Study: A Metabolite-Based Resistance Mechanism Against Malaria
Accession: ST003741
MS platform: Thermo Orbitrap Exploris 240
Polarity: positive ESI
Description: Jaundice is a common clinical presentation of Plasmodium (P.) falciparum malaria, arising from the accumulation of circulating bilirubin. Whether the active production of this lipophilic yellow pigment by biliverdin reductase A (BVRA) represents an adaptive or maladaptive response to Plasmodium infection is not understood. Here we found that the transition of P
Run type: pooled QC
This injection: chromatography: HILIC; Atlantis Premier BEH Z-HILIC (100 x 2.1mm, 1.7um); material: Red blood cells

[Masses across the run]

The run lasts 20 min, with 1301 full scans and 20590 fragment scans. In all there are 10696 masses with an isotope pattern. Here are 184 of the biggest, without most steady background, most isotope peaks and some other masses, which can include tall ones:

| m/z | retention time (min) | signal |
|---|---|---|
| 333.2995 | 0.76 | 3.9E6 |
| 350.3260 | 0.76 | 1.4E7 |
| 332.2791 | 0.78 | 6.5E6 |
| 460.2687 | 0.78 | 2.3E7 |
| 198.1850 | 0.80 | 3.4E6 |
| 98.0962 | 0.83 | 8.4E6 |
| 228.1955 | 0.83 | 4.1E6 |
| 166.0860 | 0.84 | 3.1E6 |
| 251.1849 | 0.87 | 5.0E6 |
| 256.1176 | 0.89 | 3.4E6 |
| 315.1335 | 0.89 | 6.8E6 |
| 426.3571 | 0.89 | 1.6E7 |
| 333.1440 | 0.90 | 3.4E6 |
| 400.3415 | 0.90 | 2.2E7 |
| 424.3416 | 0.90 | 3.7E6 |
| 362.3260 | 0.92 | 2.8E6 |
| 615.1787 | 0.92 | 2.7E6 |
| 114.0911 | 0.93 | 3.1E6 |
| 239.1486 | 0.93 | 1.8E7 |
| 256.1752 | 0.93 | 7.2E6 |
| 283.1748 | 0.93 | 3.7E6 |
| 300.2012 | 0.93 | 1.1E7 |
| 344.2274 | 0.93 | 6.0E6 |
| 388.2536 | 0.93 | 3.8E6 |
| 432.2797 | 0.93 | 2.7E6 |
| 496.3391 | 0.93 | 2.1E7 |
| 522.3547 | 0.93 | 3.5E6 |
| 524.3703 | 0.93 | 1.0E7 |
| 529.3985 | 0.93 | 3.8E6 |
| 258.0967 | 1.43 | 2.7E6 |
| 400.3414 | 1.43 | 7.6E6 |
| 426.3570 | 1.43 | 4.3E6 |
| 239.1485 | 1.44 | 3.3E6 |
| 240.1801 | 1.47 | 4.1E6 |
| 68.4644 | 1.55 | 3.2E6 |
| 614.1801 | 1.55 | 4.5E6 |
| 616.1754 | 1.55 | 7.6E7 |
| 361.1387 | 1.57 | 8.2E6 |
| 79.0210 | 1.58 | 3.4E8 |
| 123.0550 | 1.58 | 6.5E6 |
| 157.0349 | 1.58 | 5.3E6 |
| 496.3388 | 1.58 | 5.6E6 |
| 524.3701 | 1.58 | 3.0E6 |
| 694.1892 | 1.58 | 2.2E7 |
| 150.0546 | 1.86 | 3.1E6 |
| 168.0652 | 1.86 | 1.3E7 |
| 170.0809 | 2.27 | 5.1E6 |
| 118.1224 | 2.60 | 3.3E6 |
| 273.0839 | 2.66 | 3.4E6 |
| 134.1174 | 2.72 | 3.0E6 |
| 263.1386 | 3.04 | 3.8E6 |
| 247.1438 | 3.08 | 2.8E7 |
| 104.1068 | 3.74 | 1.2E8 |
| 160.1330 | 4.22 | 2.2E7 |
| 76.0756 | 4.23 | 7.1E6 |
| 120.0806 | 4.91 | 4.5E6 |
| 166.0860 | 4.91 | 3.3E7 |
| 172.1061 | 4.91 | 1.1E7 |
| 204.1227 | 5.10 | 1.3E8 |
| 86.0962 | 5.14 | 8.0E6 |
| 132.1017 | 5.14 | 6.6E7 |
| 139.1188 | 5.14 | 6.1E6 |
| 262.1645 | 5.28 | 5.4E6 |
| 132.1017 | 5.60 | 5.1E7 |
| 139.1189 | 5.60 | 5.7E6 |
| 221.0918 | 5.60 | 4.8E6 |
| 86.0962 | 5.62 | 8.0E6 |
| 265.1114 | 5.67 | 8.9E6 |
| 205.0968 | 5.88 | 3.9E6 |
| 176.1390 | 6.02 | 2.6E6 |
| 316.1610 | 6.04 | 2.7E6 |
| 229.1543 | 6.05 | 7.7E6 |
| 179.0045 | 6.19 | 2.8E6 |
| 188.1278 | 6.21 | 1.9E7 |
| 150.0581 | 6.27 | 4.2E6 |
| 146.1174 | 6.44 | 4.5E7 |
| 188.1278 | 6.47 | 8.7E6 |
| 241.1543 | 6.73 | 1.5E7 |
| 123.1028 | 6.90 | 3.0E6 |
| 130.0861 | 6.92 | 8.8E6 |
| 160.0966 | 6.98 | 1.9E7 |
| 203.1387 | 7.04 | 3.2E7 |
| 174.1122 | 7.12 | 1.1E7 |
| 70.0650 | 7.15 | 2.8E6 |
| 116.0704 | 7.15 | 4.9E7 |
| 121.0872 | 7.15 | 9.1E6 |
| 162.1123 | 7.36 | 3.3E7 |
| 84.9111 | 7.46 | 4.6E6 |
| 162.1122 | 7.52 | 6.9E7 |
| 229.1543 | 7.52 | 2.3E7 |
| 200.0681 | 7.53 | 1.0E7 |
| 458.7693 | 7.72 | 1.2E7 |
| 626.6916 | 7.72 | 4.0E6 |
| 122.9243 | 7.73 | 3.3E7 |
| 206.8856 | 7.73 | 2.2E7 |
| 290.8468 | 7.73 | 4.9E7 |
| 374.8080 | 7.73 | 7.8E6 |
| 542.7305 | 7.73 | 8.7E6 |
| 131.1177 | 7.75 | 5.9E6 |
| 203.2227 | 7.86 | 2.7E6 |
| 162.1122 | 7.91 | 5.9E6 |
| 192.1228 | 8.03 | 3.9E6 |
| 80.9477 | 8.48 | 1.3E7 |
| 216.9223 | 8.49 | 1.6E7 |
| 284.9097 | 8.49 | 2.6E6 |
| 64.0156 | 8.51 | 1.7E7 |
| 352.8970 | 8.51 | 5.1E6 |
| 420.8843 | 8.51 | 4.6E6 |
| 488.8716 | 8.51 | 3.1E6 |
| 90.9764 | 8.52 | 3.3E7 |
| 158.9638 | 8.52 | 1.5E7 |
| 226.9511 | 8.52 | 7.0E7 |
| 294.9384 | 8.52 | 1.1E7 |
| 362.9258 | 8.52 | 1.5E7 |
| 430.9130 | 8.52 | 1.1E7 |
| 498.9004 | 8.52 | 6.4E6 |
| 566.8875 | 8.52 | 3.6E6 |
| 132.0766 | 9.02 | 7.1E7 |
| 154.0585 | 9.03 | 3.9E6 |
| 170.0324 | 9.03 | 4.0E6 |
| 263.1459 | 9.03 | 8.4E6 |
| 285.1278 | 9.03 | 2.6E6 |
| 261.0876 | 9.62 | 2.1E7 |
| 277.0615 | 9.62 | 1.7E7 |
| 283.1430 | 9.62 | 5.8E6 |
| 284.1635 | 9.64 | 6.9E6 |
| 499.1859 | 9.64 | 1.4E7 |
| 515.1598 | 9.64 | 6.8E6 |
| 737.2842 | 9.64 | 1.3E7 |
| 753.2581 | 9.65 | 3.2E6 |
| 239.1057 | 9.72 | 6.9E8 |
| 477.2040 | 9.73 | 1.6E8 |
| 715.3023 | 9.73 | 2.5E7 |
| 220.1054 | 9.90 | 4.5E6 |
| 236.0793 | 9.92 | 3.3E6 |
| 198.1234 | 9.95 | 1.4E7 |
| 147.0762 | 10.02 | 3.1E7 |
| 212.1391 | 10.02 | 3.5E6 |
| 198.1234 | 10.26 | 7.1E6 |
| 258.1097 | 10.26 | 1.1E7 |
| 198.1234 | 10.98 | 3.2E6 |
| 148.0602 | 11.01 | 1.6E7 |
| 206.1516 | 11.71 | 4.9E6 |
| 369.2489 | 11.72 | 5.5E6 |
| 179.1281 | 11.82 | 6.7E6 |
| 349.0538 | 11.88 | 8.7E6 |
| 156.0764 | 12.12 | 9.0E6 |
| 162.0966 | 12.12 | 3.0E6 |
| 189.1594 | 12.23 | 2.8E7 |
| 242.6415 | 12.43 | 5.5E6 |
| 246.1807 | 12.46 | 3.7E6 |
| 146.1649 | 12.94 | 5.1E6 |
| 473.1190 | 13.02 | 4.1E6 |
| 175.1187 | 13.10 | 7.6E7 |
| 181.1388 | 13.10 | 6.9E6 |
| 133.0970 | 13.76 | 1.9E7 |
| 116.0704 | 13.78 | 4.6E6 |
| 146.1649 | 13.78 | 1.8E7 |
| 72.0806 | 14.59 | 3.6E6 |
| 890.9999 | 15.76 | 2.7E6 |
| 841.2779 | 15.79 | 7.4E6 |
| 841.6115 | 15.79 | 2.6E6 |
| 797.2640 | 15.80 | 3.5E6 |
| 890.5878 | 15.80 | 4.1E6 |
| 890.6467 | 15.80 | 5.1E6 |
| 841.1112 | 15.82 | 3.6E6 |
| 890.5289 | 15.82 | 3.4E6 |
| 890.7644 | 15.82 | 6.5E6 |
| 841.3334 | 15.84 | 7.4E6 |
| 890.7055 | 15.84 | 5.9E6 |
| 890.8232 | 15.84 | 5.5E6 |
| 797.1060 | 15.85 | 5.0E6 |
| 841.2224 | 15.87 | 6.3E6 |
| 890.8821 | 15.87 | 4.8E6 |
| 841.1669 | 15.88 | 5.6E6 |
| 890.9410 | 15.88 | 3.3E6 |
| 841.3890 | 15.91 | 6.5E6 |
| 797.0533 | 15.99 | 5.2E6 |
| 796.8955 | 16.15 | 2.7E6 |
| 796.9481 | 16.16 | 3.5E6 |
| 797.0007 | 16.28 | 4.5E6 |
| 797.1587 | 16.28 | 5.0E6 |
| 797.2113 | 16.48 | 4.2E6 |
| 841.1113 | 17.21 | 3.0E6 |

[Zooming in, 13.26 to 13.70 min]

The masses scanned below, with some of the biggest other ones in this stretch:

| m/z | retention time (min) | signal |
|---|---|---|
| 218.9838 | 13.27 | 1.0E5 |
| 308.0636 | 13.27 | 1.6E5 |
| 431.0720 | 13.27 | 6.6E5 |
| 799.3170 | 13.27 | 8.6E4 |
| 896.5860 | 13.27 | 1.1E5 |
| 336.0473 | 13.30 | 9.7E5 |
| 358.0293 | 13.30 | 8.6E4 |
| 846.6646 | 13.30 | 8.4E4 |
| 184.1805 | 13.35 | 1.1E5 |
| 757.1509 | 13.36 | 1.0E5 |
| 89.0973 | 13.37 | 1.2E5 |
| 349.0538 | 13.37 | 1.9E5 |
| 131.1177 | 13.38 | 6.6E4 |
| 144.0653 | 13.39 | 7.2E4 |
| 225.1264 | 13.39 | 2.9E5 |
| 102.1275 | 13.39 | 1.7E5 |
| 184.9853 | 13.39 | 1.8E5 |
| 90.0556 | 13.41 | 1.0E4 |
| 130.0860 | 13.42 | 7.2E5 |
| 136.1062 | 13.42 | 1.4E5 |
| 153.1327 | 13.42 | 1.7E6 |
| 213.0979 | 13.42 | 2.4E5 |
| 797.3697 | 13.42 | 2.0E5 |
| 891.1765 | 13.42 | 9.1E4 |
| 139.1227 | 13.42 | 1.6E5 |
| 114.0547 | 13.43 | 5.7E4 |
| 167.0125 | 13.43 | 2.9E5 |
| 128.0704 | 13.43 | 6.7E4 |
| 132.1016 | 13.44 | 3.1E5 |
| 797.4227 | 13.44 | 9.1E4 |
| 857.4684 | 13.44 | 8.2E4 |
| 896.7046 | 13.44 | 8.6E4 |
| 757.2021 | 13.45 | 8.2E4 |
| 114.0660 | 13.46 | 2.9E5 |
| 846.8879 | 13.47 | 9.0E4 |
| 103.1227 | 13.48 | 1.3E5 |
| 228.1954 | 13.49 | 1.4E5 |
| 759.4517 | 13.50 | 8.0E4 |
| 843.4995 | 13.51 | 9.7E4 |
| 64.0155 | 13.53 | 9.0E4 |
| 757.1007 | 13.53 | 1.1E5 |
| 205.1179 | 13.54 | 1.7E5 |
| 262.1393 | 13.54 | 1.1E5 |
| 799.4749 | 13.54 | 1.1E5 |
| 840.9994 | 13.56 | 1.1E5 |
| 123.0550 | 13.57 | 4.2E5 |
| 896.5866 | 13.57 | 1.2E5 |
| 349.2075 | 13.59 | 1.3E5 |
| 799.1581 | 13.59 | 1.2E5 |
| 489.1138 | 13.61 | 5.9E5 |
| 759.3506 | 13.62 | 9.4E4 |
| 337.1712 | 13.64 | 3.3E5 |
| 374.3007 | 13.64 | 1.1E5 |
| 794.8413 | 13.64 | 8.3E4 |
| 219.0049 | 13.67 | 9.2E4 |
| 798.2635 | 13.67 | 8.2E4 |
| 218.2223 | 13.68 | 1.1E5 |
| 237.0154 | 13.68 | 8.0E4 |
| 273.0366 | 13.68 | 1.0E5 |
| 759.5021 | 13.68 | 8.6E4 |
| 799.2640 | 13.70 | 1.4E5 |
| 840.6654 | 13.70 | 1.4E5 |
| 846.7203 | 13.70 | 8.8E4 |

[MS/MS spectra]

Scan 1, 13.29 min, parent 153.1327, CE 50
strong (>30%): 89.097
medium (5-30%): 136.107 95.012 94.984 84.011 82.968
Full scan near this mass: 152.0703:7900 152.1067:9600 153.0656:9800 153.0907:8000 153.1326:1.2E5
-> Losses from the precursor: NH3 to 136.107.

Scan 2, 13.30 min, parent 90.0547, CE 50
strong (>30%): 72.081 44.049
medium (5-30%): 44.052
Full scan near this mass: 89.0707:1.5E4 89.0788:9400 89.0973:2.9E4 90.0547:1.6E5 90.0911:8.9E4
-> C3H8NO2+; most likely C3H7NO2 as [M+H]+. No structure assigned.
Peak assignments: m/z 44.049 C2H6N+ (loss of CH2O2)
Possible structures for C3H7NO2 [M+H]+ (probability): Alanine, CC(N)C(=O)O 0.14; something else 0.86

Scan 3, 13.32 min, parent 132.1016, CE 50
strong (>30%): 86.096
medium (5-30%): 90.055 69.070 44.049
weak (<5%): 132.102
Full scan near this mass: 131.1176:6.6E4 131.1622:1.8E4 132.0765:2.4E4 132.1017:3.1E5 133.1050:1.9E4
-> Likely Leucine, CC(C)CC(N)C(=O)O or a close isomer (C6H13NO2, [M+H]+).
Peak assignments: m/z 44.049 C2H6N+ (loss of C4H8O2); m/z 69.070 C5H9+ (loss of CH5NO2); m/z 86.096 C5H12N+ (loss of CH2O2); m/z 90.055 C3H8NO2+ (loss of C3H6); m/z 132.102 C6H14NO2+ precursor

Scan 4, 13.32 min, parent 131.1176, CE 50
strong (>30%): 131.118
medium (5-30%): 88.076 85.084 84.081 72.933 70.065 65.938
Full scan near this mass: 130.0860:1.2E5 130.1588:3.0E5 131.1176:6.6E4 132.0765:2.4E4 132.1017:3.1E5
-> C6H15N2O+; most likely C6H14N2O as [M+H]+. No structure assigned.

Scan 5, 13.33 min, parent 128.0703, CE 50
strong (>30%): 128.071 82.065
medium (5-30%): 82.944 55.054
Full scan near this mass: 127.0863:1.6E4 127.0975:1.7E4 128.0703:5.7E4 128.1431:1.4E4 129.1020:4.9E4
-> C6H10NO2+; most likely C6H9NO2 as [M+H]+. No structure assigned.
Peak assignments: m/z 55.054 C4H7+ (loss of C2H3NO2); m/z 82.065 C5H8N+ (loss of CH2O2); m/z 128.071 C6H10NO2+ precursor
Possible structures for C6H9NO2 [M+H]+ (probability): 4-Methylene-proline, C=C1CNC(C(=O)O)C1 0.21; 2,3,4,5-tetrahydropyridine-2-carboxylic acid, O=C(O)C1CCCC=N1 0.10; [(2R)-4-methylidenepyrrolidin-2-yl] formate, C=C1CNC(OC=O)C1 0.03; something else 0.66

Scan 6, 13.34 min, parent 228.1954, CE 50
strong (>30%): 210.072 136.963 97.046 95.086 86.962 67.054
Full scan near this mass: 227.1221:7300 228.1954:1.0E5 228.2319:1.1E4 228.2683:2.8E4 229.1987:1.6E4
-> Composition C13H26NO2+; not identified further. Much of the strong signal is not assigned to this ion.

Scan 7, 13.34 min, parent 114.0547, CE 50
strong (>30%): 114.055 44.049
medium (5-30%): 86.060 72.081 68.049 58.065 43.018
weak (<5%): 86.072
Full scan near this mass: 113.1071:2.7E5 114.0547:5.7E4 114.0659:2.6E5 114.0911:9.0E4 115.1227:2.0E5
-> Composition C5H8NO2+; not identified further. The spectrum may be mixed.
Peak assignments: m/z 43.018 C2H3O+ (loss of C3H5NO); m/z 44.049 C2H6N+ (loss of C3H2O2); m/z 58.065 C3H8N+ (loss of C2O2); m/z 68.049 C4H6N+ (loss of CH2O2); m/z 86.060 C4H8NO+ (loss of CO); m/z 114.055 C5H8NO2+ precursor
Possible structures (probability): N-acetylalanine, CC(=O)NC(C)C(=O)O as [M+H-H2O]+ 0.27; 1-methylpyrrole-2,4-diol, Cn1cc(O)cc1O as [M+H]+ 0.04; something else 0.69

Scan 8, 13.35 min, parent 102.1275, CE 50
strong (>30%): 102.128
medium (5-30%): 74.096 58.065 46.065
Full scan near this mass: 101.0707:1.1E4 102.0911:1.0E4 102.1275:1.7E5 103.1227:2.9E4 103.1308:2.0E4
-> Likely Triethylamine, CCN(CC)CC (C6H15N, [M+H]+).
Peak assignments: m/z 46.065 C2H8N+ (loss of C4H8); m/z 58.065 C3H8N+ (loss of C3H8); m/z 74.096 C4H12N+ (loss of C2H4); m/z 102.128 C6H16N+ precursor
Possible structures for C6H15N [M+H]+ (probability): Triethylamine, CCN(CC)CC 0.71; something else 0.29

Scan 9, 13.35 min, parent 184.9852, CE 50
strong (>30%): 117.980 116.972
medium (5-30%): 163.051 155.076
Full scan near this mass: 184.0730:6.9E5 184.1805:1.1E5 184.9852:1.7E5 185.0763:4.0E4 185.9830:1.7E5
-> Reads as inorganic or metal-containing ion.

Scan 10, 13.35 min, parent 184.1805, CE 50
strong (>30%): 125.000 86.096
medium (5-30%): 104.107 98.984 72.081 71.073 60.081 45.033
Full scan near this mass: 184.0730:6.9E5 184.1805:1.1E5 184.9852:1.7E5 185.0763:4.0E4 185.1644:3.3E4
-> Ion formula probably C10H22N3+. The spectrum may be mixed.
Peak assignments: m/z 60.081 C3H10N+; m/z 72.081 C4H10N+; m/z 86.096 C5H12N+ (loss of C5H10N2)

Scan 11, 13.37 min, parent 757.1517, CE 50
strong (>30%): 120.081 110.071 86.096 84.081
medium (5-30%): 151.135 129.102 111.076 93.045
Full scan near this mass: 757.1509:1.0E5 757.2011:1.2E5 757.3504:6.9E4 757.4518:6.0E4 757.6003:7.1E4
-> Formula candidates: C23H35F2N4O20S+, score 1.00. Top candidate: [M+H]+ of C23H34F2N4O20S. Assuming C23H35F2N4O20S+: fragments: 151.135 C5H16FN4+, 129.102 C6H13N2O+, 110.071 C5H8N3+, 93.045 C5H5N2+, 86.096 C5H12N+, 84.081 C5H10N+. The spectrum may be mixed.

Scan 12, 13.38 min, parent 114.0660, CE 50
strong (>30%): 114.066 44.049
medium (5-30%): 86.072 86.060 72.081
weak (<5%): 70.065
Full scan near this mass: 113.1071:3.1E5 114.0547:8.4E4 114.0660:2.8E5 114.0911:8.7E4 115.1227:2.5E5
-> Likely Creatinine, CN1CC(=O)NC1=N (C4H7N3O, [M+H]+).
Peak assignments: m/z 44.049 C2H6N+ (loss of C2H2N2O); m/z 86.072 C3H8N3+ (loss of CO); m/z 114.066 C4H8N3O+ precursor
Possible structures for C4H7N3O [M+H]+ (probability): Creatinine, CN1CC(=O)NC1=N 0.87; something else 0.13

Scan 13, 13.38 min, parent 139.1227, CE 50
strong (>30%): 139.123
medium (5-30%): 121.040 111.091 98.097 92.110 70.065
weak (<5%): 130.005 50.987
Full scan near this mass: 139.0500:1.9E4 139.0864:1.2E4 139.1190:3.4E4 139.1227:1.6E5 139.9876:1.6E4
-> Composition C8H15N2+; not identified further.

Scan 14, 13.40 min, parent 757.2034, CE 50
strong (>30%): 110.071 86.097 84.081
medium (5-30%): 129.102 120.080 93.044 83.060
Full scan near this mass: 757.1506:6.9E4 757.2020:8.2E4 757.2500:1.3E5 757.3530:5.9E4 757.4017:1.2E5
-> Formula candidates: C30H37N4O19+, score 0.11. Small ions: 129.102 C6H13N2O+, 120.080 C8H10N+, 110.071 C5H8N3+, 93.044 C5H5N2+, 86.097 C5H12N+, 84.081 C5H10N+, 83.060 C4H7N2+. The spectrum may be mixed.

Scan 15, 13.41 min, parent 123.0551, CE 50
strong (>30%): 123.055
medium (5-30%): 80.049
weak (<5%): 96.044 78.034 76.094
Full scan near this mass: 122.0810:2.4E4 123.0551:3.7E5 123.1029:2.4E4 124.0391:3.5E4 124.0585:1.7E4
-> Likely Nicotinamide, NC(=O)c1cccnc1 (C6H6N2O, [M+H]+).
Peak assignments: m/z 78.034 C5H4N+ (loss of CH3NO); m/z 80.049 C5H6N+ (loss of HNCO); m/z 96.044 C5H6NO+ (loss of HCN); m/z 123.055 C6H7N2O+ precursor
Possible structures for C6H6N2O [M+H]+ (probability): Nicotinamide, NC(=O)c1cccnc1 0.70; something else 0.30

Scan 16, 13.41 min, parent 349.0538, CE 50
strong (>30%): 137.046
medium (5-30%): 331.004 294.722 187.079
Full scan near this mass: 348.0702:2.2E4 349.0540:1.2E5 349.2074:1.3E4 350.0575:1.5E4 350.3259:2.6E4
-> Tentatively Inosine-5'-monophosphate, O=c1nc[nH]c2c1ncn2C1OC(COP(=O)(O)O)C(O)C1O or a related isomer (C10H13N4O8P, [M+H]+).
Peak assignments: m/z 137.046 C5H5N4O+
Possible structures for C10H13N4O8P [M+H]+ (probability): Inosine-5'-monophosphate, O=c1nc[nH]c2c1ncn2C1OC(COP(=O)(O)O)C(O)C1O 0.43; Inosine 2'-phosphate, O=c1nc[nH]c2c1ncn2C1OC(CO)C(O)C1OP(=O)(O)O 0.03; something else 0.54

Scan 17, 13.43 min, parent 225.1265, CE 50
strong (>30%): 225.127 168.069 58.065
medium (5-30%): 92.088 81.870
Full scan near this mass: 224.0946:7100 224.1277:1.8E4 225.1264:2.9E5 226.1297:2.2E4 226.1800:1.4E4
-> Ion formula probably C8H21N2O3S+.
Peak assignments: m/z 58.065 C3H8N+; m/z 168.069 C5H14NO3S+ (loss of C3H7N); m/z 225.127 C8H21N2O3S+ precursor

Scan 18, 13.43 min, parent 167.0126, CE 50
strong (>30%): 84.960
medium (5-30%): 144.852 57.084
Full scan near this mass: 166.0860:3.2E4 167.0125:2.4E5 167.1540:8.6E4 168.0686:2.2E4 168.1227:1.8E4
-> Reads as inorganic or metal-containing ion. A better scan would help confirm this.

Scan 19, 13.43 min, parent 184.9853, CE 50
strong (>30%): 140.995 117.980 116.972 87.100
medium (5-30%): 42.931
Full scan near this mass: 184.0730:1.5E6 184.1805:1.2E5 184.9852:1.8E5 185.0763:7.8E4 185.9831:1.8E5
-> Reads as inorganic or metal-containing ion.

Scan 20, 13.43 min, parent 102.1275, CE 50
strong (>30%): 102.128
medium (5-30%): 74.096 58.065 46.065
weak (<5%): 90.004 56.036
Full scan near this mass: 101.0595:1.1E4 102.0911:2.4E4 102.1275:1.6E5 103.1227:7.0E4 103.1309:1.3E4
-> C6H16N+; most likely C6H15N as [M+H]+. No structure assigned.
Peak assignments: m/z 46.065 C2H8N+ (loss of C4H8); m/z 58.065 C3H8N+ (loss of C3H8); m/z 74.096 C4H12N+ (loss of C2H4); m/z 102.128 C6H16N+ precursor
Possible structures for C6H15N [M+H]+ (probability): Triethylamine, CCN(CC)CC 0.38; hexylamine, CCCCCCN 0.26; methanidyl(pentan-2-yl)azanium, [CH2-][NH2+]C(C)CCC 0.08; something else 0.28

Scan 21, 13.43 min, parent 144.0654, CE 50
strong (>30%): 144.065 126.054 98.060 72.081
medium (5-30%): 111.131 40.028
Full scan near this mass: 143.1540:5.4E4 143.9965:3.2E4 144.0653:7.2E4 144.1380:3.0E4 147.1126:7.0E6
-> C6H10NO3+; most likely C6H9NO3 as [M+H]+. No structure assigned. The spectrum may be mixed.
Peak assignments: m/z 72.081 C4H10N+ (loss of C2O3); m/z 98.060 C5H8NO+ (loss of CH2O2); m/z 126.054 C6H8NO2+ (loss of H2O); m/z 144.065 C6H10NO3+ precursor
Possible structures for C6H9NO3 [M+H]+ (probability): 5,6-dimethylmorpholine-2,3-dione, CC1NC(=O)C(=O)OC1C 0.16; Trimethadione, CN1C(=O)OC(C)(C)C1=O 0.08; 5-(2-hydroxyethyl)pyrrolidine-2,4-dione, O=C1CC(=O)C(CCO)N1 0.03; something else 0.73

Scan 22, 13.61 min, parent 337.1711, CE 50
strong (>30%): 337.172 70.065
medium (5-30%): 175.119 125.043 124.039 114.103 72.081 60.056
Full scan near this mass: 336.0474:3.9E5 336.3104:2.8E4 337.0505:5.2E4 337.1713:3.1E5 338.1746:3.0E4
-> C12H25N4O7+; most likely C12H24N4O7 as [M+H]+. No structure assigned.
Peak assignments: m/z 70.065 C4H8N+; m/z 72.081 C4H10N+; m/z 114.103 C5H12N3+; m/z 124.039 C6H6NO2+; m/z 175.119 C6H15N4O2+; m/z 337.172 C12H25N4O7+ precursor
Possible structures for C12H24N4O7 [M+H]+ (probability): NC(N)=NCCCC(NCC(=O)C(O)C(O)C(O)CO)C(=O)O 0.04; N2-Fructopyranosylarginine, N=C(N)NCCCC(NCC1(O)OCC(O)C(O)C1O)C(=O)O 0.04; NC(N)=NCCCC(N)C(=O)OCC1OC(O)C(O)C(O)C1O 0.04; something else 0.88

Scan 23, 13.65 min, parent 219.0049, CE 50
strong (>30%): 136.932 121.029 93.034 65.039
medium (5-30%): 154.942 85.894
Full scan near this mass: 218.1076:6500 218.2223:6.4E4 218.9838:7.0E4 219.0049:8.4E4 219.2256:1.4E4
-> Composition C7H8O6P+; not identified further.
Peak assignments: m/z 65.039 C5H5+; m/z 93.034 C6H5O+; m/z 121.029 C7H5O2+ (loss of H3PO4)

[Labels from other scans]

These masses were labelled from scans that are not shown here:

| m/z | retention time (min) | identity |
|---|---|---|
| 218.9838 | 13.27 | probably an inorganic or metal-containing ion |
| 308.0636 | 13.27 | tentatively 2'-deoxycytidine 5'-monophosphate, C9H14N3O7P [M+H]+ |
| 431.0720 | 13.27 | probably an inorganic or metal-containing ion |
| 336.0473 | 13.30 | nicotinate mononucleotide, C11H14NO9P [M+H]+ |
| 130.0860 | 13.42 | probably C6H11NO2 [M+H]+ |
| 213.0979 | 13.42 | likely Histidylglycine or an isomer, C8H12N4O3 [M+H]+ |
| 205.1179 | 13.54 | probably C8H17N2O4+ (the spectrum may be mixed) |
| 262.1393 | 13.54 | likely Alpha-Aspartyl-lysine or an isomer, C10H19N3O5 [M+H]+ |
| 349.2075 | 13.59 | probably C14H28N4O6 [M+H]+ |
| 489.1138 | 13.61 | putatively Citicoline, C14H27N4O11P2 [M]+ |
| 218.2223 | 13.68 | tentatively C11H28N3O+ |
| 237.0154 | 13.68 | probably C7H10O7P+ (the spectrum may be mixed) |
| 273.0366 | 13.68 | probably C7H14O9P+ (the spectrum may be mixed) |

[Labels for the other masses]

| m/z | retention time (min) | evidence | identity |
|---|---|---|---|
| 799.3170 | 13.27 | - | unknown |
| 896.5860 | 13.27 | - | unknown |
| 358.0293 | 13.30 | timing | probably [M+Na]+ of the molecule that gives 336.0473 (nicotinate mononucleotide) |
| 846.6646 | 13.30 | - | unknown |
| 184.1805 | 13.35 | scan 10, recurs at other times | tentatively C10H22N3+ (the spectrum may be mixed) (perhaps background, or a peak's tail) |
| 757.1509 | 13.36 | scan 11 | unknown |
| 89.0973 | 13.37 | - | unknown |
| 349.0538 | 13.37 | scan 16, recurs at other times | tentatively Inosine-5'-monophosphate or an isomer, C10H13N4O8P [M+H]+ (perhaps background, or a peak's tail) |
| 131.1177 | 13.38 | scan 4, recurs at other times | probably C6H14N2O [M+H]+ (perhaps background, or a peak's tail) |
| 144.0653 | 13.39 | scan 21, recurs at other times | probably C6H9NO3 [M+H]+ (the spectrum may be mixed) (perhaps background, or a peak's tail) |
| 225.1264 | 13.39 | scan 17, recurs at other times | tentatively C8H21N2O3S+ (perhaps background, or a peak's tail) |
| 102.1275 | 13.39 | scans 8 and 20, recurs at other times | likely Triethylamine, C6H15N [M+H]+, usually a lab contaminant (perhaps background, or a peak's tail) |
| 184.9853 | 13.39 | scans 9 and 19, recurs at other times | probably an inorganic or metal-containing ion (perhaps background, or a peak's tail) |
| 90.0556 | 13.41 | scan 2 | probably C3H7NO2 [M+H]+ |
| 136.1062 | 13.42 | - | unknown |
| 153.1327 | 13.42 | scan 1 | unknown |
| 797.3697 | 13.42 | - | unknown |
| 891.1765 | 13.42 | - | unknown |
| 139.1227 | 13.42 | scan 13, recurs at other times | probably C8H15N2+ (perhaps background, or a peak's tail) |
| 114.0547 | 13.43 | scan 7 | C5H8NO2+ (the spectrum may be mixed) |
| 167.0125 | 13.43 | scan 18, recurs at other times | probably an inorganic or metal-containing ion (perhaps background, or a peak's tail) |
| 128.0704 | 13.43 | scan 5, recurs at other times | probably C6H9NO2 [M+H]+ (perhaps background, or a peak's tail) |
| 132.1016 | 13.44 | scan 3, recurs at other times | likely Leucine or an isomer, C6H13NO2 [M+H]+ (perhaps background, or a peak's tail) |
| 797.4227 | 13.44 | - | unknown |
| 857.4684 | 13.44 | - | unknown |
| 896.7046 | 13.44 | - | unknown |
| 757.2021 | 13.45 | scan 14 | unknown |
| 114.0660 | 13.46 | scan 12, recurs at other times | likely Creatinine, C4H7N3O [M+H]+ (perhaps background, or a peak's tail) |
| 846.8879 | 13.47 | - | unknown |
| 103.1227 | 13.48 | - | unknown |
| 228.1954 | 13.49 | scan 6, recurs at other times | probably C13H26NO2+ (the spectrum may be mixed) (perhaps background, or a peak's tail) |
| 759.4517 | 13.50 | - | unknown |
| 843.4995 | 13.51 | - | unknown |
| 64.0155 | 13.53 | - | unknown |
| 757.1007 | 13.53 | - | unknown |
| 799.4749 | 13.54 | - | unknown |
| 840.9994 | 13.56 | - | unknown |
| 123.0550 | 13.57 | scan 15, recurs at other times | likely Nicotinamide, C6H6N2O [M+H]+ (perhaps background, or a peak's tail) |
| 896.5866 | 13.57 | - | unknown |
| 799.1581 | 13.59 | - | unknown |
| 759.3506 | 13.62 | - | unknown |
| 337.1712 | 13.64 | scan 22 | probably C12H24N4O7 [M+H]+ |
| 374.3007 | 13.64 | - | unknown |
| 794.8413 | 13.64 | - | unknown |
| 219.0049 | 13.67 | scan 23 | C7H8O6P+ |
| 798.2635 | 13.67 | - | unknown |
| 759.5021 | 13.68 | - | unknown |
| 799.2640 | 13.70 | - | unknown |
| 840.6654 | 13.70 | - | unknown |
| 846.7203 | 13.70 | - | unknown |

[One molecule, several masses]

- At 13.30 min, 2 masses probably come from one molecule, nicotinate mononucleotide (C11H14NO9P): 336.0473 [M+H]+ and 358.0293 [M+Na]+.